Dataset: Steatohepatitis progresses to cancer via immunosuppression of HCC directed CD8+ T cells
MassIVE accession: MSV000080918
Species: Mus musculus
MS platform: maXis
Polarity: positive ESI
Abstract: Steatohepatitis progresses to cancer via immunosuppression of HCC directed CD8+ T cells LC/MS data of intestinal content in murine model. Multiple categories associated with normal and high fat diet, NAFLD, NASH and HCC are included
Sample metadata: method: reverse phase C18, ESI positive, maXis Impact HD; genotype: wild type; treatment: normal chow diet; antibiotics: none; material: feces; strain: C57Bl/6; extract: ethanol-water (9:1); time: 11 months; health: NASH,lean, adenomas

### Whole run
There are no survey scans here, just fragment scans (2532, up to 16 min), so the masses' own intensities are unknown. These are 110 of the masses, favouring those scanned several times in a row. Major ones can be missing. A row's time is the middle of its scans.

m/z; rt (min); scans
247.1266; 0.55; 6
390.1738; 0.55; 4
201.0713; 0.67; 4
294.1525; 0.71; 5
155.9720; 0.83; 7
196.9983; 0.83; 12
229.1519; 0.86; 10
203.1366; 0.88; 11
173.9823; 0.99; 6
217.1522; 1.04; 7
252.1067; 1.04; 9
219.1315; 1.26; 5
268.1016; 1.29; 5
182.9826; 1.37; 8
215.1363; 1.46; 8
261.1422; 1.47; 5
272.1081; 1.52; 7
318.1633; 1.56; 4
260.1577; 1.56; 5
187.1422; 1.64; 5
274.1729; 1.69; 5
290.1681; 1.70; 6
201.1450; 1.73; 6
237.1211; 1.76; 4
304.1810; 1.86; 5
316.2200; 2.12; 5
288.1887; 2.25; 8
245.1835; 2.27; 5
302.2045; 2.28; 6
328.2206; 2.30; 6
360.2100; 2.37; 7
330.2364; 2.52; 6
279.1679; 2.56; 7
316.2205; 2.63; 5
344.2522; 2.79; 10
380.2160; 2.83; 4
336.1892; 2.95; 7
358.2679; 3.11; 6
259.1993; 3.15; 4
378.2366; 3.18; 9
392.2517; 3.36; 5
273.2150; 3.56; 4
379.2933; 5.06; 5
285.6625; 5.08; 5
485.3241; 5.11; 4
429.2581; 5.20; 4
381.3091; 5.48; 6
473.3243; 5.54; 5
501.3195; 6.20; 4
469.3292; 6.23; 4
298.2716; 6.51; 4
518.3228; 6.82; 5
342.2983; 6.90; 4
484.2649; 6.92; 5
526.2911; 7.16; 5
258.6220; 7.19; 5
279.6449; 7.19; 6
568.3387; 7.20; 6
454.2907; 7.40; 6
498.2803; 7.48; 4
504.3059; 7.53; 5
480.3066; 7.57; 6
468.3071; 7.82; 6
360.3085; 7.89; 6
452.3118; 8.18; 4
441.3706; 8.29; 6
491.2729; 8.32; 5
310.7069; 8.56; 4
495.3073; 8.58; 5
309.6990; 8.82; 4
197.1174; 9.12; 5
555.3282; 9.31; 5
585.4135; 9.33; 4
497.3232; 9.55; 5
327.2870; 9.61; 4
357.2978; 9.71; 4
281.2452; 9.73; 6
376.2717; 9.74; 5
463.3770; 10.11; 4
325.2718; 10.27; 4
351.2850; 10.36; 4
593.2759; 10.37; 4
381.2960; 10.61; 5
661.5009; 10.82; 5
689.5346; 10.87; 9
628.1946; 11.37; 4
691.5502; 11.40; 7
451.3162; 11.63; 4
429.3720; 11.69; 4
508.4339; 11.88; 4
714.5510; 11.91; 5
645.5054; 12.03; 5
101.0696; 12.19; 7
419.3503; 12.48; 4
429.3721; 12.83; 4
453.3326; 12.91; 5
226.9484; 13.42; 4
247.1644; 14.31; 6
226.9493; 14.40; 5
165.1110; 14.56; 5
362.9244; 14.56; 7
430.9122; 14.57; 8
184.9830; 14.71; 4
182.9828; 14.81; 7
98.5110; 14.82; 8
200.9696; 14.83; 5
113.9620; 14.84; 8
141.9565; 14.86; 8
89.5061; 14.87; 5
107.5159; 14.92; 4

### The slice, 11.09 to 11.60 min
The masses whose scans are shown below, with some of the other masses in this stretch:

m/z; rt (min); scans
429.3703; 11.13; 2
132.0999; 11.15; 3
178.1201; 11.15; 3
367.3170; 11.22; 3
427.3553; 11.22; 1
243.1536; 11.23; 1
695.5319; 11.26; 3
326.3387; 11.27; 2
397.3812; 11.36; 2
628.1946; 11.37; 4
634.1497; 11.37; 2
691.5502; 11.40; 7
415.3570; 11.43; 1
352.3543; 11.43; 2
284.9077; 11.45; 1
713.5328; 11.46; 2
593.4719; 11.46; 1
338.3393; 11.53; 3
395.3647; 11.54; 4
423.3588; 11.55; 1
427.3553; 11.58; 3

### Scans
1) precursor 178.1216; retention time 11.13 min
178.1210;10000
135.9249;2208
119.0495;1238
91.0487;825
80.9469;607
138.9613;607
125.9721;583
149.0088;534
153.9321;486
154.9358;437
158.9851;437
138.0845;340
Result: Ion formula probably C11H16NO+.

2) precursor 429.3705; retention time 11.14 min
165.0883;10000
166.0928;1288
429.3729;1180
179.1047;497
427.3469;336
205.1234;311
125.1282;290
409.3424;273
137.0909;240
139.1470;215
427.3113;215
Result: Ion formula C29H49O2+; adduct and structure open. A better scan would help confirm this. Much of the strong signal is not assigned to this ion.

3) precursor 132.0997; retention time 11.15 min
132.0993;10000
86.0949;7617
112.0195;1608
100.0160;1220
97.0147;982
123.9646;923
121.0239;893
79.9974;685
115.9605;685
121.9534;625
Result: Precursor loses CH2O2 to 86.0949. Small ions: 86.0949 C5H12N+.

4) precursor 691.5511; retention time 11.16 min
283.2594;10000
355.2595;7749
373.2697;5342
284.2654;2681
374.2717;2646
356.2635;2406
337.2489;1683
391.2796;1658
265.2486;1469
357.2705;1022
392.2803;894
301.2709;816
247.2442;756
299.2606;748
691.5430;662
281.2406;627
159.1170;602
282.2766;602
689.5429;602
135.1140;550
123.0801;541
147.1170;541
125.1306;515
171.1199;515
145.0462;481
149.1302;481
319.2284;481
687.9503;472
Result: Small ions: 125.1306 C9H17+, 123.0801 C8H11O+.

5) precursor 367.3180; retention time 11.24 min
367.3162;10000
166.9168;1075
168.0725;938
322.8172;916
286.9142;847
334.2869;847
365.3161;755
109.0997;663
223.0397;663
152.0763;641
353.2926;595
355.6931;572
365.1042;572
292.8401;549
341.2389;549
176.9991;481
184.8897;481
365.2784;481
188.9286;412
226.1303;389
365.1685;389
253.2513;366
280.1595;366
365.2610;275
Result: Ion formula probably C21H44NaO3+. A better scan would help confirm this.

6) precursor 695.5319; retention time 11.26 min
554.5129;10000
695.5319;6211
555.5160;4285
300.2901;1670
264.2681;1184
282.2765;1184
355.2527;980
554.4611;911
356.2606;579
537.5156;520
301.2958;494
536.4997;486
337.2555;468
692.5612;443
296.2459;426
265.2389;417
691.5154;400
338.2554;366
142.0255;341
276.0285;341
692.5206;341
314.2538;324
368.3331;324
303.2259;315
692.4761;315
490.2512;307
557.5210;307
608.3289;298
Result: A weak lead: PE 31:0, C36H72NO8P, [M+NH4]+. A better scan would help confirm this.
Assigned peaks: 695.5319 precursor | 537.5156 C35H69O3+ | 536.4997 C34H66NO3+ | 282.2765 C18H36NO+ | 264.2681 C18H34N+

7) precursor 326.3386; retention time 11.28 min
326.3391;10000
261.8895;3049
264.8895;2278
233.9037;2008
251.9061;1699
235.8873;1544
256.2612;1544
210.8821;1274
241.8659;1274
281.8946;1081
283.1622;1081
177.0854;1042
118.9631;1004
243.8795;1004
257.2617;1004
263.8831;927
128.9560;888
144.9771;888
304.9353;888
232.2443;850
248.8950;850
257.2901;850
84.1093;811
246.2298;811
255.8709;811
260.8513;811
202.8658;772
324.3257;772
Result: Ion formula probably C21H44NO+. A better scan would help confirm this. Much of the strong signal is not assigned to this ion.

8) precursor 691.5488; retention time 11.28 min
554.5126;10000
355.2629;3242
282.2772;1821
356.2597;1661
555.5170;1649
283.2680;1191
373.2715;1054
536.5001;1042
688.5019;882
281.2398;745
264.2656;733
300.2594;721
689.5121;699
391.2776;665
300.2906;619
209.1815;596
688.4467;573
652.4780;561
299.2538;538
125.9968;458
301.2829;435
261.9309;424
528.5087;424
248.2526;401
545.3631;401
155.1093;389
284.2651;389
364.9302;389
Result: Ion formula probably C42H75O7+. A better scan would help confirm this.

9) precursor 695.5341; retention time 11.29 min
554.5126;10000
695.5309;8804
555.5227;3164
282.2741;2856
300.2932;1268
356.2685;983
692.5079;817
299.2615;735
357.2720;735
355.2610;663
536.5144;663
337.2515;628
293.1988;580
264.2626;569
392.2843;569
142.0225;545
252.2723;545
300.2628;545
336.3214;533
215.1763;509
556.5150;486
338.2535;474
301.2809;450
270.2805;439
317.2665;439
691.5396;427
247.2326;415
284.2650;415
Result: A weak lead: PE 31:0, C36H72NO8P, [M+NH4]+. A better scan would help confirm this.
Assigned peaks: 695.5309 precursor | 554.5126 C34H68NO4+ | 357.2720 C19H37N2O4+ | 355.2610 C24H35O2+ | 337.2515 C24H33O+ | 336.3214 C22H42NO+ | 317.2665 C18H37O4+ | 301.2809 C17H37N2O2+ | 215.1763 C16H23+

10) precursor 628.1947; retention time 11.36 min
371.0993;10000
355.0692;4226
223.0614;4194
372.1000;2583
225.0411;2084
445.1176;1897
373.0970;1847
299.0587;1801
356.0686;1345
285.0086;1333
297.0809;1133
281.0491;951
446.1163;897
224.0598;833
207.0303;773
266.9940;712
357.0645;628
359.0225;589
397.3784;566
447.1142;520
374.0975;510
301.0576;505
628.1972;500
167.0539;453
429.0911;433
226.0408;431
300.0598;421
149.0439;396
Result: Reads as siloxane background ion.

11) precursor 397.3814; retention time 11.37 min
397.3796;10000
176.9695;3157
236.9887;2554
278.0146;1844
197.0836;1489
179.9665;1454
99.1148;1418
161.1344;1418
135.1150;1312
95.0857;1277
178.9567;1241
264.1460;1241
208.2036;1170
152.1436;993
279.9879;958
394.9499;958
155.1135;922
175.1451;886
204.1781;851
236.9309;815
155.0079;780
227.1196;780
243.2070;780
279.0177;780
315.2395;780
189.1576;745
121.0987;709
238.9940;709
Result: Ion formula C29H49+; adduct and structure open. A better scan would help confirm this.

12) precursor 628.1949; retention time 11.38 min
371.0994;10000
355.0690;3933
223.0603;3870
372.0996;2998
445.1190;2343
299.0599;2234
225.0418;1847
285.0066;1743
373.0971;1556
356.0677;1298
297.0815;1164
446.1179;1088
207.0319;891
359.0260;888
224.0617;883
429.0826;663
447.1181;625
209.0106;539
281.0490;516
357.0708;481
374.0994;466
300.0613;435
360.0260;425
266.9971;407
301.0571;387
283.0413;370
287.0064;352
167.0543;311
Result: Reads as siloxane background ion.

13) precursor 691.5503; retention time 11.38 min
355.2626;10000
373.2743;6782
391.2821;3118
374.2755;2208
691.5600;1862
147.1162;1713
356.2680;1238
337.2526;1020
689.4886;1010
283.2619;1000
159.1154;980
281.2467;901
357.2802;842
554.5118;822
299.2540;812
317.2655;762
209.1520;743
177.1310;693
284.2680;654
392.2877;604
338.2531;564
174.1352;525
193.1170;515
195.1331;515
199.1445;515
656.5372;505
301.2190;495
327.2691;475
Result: Ion formula probably C42H75O7+. A better scan would help confirm this.
Assigned peaks: 391.2821 C24H39O4+ | 355.2626 C24H35O2+ | 317.2655 C18H37O4+ | 299.2540 C18H35O3+ | 283.2619 C18H35O2+ | 281.2467 C18H33O2+ | 209.1520 C13H21O2+ | 159.1154 C12H15+ | 147.1162 C11H15+

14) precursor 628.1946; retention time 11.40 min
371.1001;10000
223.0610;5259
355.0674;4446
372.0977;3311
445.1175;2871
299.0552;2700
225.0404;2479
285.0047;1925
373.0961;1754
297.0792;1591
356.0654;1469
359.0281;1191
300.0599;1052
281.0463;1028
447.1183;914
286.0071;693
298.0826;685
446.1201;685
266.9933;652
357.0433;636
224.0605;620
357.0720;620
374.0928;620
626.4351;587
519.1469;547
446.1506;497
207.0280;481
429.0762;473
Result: Reads as siloxane background ion.

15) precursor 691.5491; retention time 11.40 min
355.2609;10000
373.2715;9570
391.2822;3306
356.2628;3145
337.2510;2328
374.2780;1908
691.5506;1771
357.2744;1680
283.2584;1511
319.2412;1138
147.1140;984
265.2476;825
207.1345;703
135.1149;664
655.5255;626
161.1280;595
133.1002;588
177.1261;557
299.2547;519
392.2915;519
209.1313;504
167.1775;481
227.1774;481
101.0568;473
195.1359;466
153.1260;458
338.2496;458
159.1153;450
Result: Ion formula probably C42H75O7+. A better scan would help confirm this.
Assigned peaks: 691.5506 precursor | 655.5255 C42H71O5+ (loss of 2 H2O) | 391.2822 C24H39O4+ | 374.2780 C24H38O3+• | 373.2715 C24H37O3+ | 357.2744 C24H37O2+ | 355.2609 C24H35O2+ | 337.2510 C24H33O+ | 319.2412 C24H31+ | 299.2547 C18H35O3+ | 227.1774 C17H23+ | 209.1313 C16H17+ | 195.1359 C12H19O2+ | 177.1261 C12H17O+ | 167.1775 C12H23+ | 159.1153 C12H15+ | 153.1260 C10H17O+ | 135.1149 C10H15+ | 133.1002 C10H13+

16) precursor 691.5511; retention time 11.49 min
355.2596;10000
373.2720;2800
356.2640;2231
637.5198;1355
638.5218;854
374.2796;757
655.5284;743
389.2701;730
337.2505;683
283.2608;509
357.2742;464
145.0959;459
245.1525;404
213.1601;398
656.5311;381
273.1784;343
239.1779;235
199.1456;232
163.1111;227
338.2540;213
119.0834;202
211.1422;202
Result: Likely formula C42H74O7 ([M+H]+, ion C42H75O7+).
Chance of each structure for C42H74O7 [M+H]+: 0.13 CCCCCCC(O)CCCCCCCCCCC(=O)OC1CCC2(C)C(C1)CC(O)C1C2CC(O)C2(C)C(C(C)CCC(=O)O)CCC12 (in silico) | 0.06 CC(CCC(=O)OCCCCCCCCCCCCCCCCCC(=O)O)C1CCC2C3C(O)CC4CC(O)CCC4(C)C3CC(O)C12C (in silico) | 0.81 something else
Assigned peaks: 655.5284 C42H71O5+ (loss of 2 H2O) | 373.2720 C24H37O3+ | 357.2742 C24H37O2+ | 355.2596 C24H35O2+ | 337.2505 C24H33O+ | 283.2608 C18H35O2+ | 245.1525 C16H21O2+

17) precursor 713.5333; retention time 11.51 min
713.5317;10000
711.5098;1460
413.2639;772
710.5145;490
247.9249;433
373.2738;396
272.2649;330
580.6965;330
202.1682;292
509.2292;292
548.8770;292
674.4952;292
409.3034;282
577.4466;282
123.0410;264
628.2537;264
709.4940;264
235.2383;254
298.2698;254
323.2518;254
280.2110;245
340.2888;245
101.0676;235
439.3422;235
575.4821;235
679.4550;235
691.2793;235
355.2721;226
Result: Appears at about the same time as scan 16, and together they fit one molecule, C42H74O7, as [M+H]+ there and [M+Na]+ here. The ion is then C42H74NaO7+.

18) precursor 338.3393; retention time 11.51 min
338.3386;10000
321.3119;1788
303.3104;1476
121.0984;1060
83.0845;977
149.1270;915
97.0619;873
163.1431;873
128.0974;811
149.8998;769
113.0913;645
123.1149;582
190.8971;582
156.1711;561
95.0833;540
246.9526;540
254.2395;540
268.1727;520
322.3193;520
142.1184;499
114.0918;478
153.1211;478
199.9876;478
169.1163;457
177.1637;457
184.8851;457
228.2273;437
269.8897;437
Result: Ion formula probably C22H44NO+.

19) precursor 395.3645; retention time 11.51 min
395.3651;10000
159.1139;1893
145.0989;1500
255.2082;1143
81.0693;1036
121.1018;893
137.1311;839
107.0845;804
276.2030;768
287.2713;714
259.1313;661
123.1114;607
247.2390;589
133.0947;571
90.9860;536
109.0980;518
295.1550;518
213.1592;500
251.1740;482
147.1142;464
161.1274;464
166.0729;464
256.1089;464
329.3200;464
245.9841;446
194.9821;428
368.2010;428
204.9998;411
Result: Ion formula probably C29H47+.

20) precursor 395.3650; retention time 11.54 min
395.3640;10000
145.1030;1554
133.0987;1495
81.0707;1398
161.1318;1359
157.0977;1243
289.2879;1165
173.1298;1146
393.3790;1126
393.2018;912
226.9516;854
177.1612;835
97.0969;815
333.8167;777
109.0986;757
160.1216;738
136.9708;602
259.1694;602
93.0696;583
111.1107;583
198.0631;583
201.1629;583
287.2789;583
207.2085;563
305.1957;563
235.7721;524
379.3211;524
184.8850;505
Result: Ion formula probably C29H47+. A better scan would help confirm this.

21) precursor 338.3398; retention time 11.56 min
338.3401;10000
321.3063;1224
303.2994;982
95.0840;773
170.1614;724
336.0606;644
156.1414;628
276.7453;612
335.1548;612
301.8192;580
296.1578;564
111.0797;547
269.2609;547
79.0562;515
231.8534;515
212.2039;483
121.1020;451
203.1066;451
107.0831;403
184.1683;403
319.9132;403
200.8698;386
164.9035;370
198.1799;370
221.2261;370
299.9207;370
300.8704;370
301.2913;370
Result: Ion formula probably C22H44NO+.

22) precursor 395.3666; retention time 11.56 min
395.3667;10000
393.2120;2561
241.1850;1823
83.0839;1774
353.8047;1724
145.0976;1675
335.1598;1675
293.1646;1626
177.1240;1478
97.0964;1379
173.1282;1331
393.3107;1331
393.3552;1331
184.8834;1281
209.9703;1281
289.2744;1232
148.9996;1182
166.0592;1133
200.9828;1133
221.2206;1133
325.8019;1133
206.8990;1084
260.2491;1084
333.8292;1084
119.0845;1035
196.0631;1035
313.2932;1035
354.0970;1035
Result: Ion formula probably C29H47+. A better scan would help confirm this. Much of the strong signal is not assigned to this ion.

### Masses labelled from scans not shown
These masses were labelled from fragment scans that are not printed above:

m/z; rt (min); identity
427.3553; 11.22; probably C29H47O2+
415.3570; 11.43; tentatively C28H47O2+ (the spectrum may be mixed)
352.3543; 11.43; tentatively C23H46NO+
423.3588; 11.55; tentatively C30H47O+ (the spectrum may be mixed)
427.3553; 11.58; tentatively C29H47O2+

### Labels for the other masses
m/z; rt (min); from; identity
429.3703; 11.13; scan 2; probably C29H49O2+ (the spectrum may be mixed)
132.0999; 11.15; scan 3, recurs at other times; unknown (perhaps background, or a peak's tail)
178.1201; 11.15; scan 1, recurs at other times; tentatively C11H16NO+ (perhaps background, or a peak's tail)
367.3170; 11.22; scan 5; tentatively C21H44NaO3+
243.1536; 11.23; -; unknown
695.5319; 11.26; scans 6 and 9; tentatively PE 31:0, C36H72NO8P [M+NH4]+
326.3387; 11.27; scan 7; tentatively C21H44NO+ (the spectrum may be mixed)
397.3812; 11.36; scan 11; probably C29H49+
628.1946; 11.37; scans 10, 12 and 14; probably a siloxane background ion
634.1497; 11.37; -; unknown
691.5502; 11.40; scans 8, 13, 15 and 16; probably C42H74O7 [M+H]+
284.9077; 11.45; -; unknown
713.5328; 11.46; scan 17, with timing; probably [M+Na]+ of the molecule that gives 691.5502 (C42H74O7)
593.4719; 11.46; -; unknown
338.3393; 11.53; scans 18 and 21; tentatively C22H44NO+
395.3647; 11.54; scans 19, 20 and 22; tentatively C29H47+

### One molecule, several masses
- At 11.40 min, 2 masses probably come from one molecule, C42H74O7: 691.5502 [M+H]+ and 713.5328 [M+Na]+.